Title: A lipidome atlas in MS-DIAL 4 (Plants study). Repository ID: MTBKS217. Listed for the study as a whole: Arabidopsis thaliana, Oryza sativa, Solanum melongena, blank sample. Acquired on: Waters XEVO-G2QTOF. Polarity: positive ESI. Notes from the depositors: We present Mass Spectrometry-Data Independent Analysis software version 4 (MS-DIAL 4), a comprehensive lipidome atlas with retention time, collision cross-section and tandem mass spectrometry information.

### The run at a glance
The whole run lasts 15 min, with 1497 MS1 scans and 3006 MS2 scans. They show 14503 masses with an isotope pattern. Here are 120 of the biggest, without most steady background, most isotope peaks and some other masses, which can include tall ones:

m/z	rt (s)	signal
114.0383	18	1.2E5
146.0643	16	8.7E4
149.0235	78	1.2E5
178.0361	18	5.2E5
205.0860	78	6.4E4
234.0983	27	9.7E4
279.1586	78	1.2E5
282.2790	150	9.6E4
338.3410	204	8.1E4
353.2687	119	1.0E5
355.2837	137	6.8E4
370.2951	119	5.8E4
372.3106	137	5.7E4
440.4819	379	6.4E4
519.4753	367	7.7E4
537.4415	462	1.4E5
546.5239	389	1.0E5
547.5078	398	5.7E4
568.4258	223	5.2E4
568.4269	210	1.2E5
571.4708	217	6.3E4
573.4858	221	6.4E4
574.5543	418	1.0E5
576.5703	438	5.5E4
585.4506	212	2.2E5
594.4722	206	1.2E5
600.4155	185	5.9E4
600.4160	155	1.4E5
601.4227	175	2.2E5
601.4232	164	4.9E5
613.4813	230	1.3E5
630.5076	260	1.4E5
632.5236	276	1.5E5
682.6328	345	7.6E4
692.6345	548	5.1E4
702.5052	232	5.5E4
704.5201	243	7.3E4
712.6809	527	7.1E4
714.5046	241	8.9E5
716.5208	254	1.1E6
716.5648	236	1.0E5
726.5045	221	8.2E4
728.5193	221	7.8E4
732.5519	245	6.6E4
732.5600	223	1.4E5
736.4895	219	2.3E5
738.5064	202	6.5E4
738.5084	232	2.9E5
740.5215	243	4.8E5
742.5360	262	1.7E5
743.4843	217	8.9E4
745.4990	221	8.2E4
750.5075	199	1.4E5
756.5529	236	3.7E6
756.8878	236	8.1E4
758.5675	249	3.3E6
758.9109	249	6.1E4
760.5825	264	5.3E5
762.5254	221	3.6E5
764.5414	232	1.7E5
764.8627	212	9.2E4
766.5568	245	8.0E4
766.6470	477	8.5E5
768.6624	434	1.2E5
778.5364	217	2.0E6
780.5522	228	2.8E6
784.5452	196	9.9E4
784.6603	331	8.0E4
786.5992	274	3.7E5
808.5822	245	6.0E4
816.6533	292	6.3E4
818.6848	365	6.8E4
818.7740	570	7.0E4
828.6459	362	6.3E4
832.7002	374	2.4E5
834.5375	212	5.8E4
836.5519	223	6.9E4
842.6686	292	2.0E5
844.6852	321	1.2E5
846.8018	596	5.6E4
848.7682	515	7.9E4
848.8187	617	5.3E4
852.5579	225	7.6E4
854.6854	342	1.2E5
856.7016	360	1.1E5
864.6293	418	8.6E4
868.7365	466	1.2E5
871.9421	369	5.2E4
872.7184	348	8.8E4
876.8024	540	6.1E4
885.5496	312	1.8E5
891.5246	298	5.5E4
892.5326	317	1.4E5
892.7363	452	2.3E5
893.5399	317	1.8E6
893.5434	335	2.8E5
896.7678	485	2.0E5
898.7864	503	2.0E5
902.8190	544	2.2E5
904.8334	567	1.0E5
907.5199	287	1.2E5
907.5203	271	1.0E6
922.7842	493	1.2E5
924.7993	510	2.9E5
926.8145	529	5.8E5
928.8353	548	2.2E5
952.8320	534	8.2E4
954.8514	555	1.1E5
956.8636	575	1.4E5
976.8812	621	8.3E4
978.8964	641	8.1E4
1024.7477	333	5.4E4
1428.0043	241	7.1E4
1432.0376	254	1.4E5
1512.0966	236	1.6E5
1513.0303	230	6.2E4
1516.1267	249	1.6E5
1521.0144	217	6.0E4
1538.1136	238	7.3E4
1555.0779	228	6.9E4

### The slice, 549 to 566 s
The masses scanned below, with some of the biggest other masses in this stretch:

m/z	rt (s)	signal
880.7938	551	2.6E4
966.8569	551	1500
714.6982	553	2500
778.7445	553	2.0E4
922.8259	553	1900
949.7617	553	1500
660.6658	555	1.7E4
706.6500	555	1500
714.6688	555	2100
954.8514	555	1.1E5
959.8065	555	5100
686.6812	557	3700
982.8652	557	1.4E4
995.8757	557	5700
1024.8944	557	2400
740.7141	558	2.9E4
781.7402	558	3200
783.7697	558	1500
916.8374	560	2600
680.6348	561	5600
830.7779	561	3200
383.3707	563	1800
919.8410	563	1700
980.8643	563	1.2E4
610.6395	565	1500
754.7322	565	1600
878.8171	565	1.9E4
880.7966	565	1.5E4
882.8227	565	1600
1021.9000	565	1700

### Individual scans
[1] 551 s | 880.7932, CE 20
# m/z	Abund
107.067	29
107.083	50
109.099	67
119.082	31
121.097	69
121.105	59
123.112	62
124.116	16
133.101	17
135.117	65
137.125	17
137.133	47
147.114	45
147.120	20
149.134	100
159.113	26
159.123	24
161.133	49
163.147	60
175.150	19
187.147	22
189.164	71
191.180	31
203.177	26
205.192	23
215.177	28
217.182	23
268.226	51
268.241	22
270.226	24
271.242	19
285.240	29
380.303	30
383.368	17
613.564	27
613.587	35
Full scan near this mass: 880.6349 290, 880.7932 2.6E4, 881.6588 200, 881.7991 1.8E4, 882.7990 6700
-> Fragments with one fitting formula: 161.133 C12H17+, 159.123 C6H15N4O+, 137.133 C10H17+, 133.101 C10H13+.

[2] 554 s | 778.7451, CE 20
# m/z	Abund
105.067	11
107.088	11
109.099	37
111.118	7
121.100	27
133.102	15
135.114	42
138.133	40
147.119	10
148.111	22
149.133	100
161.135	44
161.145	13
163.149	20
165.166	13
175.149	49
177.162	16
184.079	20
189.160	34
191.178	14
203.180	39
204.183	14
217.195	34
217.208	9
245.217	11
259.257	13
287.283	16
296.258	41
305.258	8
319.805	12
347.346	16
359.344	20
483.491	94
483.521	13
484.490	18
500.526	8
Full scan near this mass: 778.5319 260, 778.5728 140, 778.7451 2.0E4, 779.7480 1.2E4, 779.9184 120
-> Fragments with one fitting formula: 163.149 C12H19+, 149.133 C11H17+, 133.102 C10H13+.

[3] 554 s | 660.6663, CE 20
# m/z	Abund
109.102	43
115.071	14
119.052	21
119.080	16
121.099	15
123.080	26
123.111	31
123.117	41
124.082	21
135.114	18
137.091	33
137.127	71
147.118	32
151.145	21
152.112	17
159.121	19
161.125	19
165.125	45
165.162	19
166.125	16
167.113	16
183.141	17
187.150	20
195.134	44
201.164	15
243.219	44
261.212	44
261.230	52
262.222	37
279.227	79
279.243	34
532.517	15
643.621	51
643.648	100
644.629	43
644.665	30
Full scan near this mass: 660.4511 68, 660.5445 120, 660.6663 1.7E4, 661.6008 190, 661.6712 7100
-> Fragments with one fitting formula: 123.117 C9H15+, 109.102 C8H13+.

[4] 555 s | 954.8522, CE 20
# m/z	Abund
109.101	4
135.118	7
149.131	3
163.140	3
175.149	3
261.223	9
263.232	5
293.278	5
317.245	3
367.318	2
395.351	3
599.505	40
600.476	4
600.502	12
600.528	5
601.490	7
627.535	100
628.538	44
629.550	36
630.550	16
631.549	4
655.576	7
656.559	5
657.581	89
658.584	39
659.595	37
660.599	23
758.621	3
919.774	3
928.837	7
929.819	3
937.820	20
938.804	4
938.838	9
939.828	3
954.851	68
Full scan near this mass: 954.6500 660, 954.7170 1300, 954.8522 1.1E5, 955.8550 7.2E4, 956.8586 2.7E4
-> Level 3: TG 58:5 | C61H108O6 | [M+NH4]+. Only the total of carbons and double bonds is known.
Fragment ions:
- 954.851 = C61H112NO6+ (precursor)
- 937.820 = C61H109O6+ (loss of NH3)
- 928.837 = C59H110NO6+ (loss of C2H2)
- 659.595 = C43H79O4+
- 657.581 = C43H77O4+
- 656.559 = C42H74NO4+
- 630.550 = C40H72NO4+
- 629.550 = C41H73O4+
- 627.535 = C41H71O4+
- 600.502 = C38H66NO4+
- 599.505 = C39H67O4+
- 261.223 = C18H29O+
- 109.101 = C8H13+

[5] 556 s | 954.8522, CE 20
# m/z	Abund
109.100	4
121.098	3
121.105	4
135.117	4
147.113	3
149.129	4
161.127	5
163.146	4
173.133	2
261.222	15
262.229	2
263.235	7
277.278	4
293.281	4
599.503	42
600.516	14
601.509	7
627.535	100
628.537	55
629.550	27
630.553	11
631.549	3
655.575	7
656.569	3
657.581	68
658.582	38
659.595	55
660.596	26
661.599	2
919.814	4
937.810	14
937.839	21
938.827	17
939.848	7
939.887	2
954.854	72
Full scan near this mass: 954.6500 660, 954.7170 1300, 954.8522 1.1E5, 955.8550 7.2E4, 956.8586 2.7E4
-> Ion formula C61H112NO6+; adduct and structure open.
Fragment ions:
- 954.854 = C61H112NO6+ (precursor)
- 659.595 = C43H79O4+
- 657.581 = C43H77O4+
- 629.550 = C41H73O4+
- 627.535 = C41H71O4+
- 600.516 = C35H70NO6+
- 599.503 = C39H67O4+
- 263.235 = C18H31O+
- 261.222 = C18H29O+

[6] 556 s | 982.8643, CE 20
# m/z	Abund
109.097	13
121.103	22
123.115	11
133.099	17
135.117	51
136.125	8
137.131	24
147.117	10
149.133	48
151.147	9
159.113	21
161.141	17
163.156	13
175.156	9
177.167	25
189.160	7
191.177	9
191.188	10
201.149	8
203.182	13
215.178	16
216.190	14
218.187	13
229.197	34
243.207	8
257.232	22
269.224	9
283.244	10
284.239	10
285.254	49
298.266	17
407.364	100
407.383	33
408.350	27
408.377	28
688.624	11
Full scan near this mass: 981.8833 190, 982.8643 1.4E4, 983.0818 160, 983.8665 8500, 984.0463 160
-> Fragments with one fitting formula: 163.156 C6H19N4O+, 161.141 C6H17N4O+, 149.133 C11H17+, 147.117 C11H15+.

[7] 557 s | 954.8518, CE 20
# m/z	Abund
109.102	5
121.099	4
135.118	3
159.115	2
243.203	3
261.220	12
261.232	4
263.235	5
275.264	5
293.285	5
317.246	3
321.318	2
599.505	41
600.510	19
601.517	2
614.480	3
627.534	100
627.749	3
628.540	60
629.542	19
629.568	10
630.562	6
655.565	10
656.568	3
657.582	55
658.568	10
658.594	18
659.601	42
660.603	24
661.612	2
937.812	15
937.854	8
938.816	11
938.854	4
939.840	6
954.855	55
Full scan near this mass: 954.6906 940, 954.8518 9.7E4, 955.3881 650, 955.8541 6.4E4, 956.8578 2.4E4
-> Lipid: TG 58:5 (C61H108O6, [M+NH4]+). Only the total of carbons and double bonds is known.
Fragment ions:
- 954.855 = C61H112NO6+ (precursor)
- 938.816 = C60H108NO6+ (loss of CH4)
- 659.601 = C43H79O4+
- 658.594 = C39H80NO6+
- 657.582 = C43H77O4+
- 655.565 = C43H75O4+
- 630.562 = C37H76NO6+
- 629.568 = C38H77O6+
- 627.534 = C41H71O4+
- 599.505 = C39H67O4+
- 293.285 = C20H37O+
- 263.235 = C18H31O+
- 261.220 = C18H29O+
- 109.102 = C8H13+

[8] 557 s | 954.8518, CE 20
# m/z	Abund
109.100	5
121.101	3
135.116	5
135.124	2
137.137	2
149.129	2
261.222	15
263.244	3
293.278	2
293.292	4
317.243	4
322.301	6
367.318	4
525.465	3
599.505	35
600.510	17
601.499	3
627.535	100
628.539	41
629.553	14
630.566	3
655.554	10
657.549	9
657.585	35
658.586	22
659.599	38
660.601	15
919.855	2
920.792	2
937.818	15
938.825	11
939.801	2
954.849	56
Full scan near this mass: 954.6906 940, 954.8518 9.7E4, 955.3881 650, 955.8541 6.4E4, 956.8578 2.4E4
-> Lipid: TG 58:5 (C61H108O6, [M+NH4]+). Only the total of carbons and double bonds is known.
Fragment ions:
- 954.849 = C61H112NO6+ (precursor)
- 937.818 = C61H109O6+ (loss of NH3)
- 659.599 = C43H79O4+
- 657.585 = C43H77O4+
- 657.549 = C42H73O5+
- 629.553 = C41H73O4+
- 627.535 = C41H71O4+
- 599.505 = C39H67O4+
- 261.222 = C18H29O+

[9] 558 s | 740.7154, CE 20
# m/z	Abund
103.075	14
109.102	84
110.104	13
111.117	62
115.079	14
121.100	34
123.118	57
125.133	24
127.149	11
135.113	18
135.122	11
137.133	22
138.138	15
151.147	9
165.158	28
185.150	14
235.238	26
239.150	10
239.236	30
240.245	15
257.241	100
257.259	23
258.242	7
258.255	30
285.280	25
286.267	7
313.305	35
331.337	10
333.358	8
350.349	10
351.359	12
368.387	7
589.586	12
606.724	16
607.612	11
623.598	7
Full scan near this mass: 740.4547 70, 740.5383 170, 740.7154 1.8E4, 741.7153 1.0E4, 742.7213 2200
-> Ion formula probably C46H94NO5+. A better scan would help confirm this.

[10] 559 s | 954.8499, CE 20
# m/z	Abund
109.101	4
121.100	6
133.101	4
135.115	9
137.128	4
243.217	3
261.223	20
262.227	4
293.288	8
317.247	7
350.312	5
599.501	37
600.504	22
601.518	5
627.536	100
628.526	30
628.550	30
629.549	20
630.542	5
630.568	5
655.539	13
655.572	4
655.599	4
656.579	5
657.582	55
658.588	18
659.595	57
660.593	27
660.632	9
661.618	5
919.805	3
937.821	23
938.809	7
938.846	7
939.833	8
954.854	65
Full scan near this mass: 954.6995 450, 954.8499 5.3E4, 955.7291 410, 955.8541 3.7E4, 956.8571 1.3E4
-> Ion formula C61H112NO6+; adduct and structure open.
Fragment ions:
- 954.854 = C61H112NO6+ (precursor)
- 938.809 = C60H108NO6+ (loss of CH4)
- 937.821 = C61H109O6+ (loss of NH3)
- 660.632 = C43H82NO3+
- 660.593 = C42H78NO4+
- 659.595 = C43H79O4+
- 657.582 = C43H77O4+
- 656.579 = C39H78NO6+
- 655.599 = C44H79O3+
- 630.568 = C37H76NO6+
- 630.542 = C40H72NO4+
- 629.549 = C41H73O4+
- 628.550 = C37H74NO6+
- 628.526 = C40H70NO4+
- 627.536 = C41H71O4+
- 601.518 = C39H69O4+
- 599.501 = C39H67O4+
- 317.247 = C21H33O2+
- 261.223 = C18H29O+
- 109.101 = C8H13+

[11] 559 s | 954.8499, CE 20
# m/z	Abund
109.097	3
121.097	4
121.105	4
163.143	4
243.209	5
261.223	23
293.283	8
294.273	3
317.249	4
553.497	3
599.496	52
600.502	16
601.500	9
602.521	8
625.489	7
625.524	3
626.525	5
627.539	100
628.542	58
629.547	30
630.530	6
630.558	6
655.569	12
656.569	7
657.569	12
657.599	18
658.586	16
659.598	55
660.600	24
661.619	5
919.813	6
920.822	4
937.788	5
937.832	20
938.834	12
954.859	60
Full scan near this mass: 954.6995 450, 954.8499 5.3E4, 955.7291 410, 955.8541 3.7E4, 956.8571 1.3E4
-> [M+NH4]+ of TG 58:5, C61H108O6 (rule-based lipid annotation). Only the total of carbons and double bonds is known.
Fragment ions:
- 954.859 = C61H112NO6+ (precursor)
- 919.813 = C61H107O5+ (loss of H2O + NH3)
- 659.598 = C43H79O4+
- 657.599 = C40H81O6+
- 655.569 = C43H75O4+
- 627.539 = C41H71O4+
- 600.502 = C38H66NO4+
- 293.283 = C20H37O+
- 261.223 = C18H29O+
- 243.209 = C18H27+

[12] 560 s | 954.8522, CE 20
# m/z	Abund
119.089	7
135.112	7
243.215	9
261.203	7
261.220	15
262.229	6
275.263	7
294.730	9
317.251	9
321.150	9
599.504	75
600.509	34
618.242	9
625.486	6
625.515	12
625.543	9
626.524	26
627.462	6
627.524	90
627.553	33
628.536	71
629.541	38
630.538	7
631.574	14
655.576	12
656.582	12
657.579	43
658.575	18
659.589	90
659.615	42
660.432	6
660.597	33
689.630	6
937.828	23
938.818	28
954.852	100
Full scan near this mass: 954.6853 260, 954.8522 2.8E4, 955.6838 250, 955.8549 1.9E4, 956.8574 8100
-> Ion formula C61H112NO6+; adduct and structure open.
Fragment ions:
- 954.852 = C61H112NO6+ (precursor)
- 938.818 = C60H108NO6+ (loss of CH4)
- 937.828 = C61H109O6+ (loss of NH3)
- 659.615 = C40H83O6+
- 658.575 = C42H76NO4+
- 657.579 = C43H77O4+
- 656.582 = C39H78NO6+
- 627.553 = C38H75O6+
- 625.515 = C41H69O4+
- 599.504 = C39H67O4+
- 261.220 = C18H29O+

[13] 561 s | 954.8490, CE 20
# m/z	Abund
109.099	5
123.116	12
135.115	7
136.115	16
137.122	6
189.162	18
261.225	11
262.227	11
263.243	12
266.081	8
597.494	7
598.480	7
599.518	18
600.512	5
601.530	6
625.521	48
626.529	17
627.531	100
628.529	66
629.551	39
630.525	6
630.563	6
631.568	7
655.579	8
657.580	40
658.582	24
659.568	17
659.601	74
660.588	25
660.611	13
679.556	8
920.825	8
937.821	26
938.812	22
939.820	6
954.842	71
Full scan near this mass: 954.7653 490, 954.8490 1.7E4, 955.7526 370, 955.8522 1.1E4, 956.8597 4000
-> Ion formula C61H112NO6+; adduct and structure open.
Fragment ions:
- 954.842 = C61H112NO6+ (precursor)
- 938.812 = C60H108NO6+ (loss of CH4)
- 937.821 = C61H109O6+ (loss of NH3)
- 660.611 = C39H82NO6+
- 660.588 = C42H78NO4+
- 659.601 = C43H79O4+
- 657.580 = C43H77O4+
- 631.568 = C41H75O4+
- 630.563 = C37H76NO6+
- 629.551 = C41H73O4+
- 628.529 = C40H70NO4+
- 627.531 = C41H71O4+
- 625.521 = C41H69O4+
- 598.480 = C38H64NO4+
- 189.162 = C14H21+
- 123.116 = C9H15+

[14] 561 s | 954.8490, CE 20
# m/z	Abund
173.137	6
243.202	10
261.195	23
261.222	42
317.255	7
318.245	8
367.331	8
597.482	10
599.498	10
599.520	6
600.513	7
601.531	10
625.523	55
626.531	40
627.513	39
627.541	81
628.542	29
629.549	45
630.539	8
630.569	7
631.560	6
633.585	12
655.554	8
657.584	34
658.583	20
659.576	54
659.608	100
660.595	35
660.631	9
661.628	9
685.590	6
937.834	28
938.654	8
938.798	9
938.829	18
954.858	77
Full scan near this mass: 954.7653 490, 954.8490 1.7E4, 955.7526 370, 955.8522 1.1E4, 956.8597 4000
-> Level 4: C61H112NO6+.
Fragment ions:
- 954.858 = C61H112NO6+ (precursor)
- 661.628 = C47H81O+
- 660.631 = C43H82NO3+
- 660.595 = C42H78NO4+
- 657.584 = C43H77O4+
- 631.560 = C41H75O4+
- 630.569 = C37H76NO6+
- 629.549 = C41H73O4+
- 626.531 = C37H72NO6+
- 625.523 = C41H69O4+
- 599.520 = C36H71O6+
- 599.498 = C39H67O4+
- 597.482 = C39H65O4+
- 261.222 = C18H29O+

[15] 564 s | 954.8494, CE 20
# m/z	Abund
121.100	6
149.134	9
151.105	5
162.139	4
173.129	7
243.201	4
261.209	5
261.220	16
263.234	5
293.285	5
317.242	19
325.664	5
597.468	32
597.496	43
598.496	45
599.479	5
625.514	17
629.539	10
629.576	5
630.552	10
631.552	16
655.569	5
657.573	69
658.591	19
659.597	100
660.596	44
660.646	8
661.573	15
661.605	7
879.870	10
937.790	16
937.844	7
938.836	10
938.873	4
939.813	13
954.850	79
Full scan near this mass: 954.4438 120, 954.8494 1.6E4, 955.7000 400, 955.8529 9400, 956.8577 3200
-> Ion formula C61H112NO6+; adduct and structure open.
Fragment ions:
- 954.850 = C61H112NO6+ (precursor)
- 661.573 = C42H77O5+
- 660.646 = C47H82N+
- 660.596 = C42H78NO4+
- 659.597 = C43H79O4+
- 655.569 = C43H75O4+
- 625.514 = C41H69O4+
- 293.285 = C20H37O+
- 261.220 = C18H29O+
- 149.134 = C11H17+

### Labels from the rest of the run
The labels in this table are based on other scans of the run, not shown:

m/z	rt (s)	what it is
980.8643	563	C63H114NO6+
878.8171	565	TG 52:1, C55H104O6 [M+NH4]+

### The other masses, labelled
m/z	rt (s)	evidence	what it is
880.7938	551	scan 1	not assigned
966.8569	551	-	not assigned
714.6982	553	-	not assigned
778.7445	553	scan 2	not assigned
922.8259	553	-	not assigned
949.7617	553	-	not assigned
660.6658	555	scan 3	not assigned
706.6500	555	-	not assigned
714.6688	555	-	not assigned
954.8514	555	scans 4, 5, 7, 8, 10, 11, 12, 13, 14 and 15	TG 58:5, C61H108O6 [M+NH4]+
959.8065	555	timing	probably [M+Na]+ of the molecule that gives 954.8514 (TG 58:5)
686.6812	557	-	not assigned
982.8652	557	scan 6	not assigned
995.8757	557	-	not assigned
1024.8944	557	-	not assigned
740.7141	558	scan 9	tentatively C46H94NO5+
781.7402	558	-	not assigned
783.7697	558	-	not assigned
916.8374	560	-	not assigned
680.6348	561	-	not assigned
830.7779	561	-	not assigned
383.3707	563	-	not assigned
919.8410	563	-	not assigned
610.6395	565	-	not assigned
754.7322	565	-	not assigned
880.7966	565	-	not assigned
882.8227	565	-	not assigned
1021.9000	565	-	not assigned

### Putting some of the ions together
- At 555 s, 2 masses probably come from one molecule, TG 58:5 (C61H108O6): 954.8514 [M+NH4]+ and 959.8065 [M+Na]+.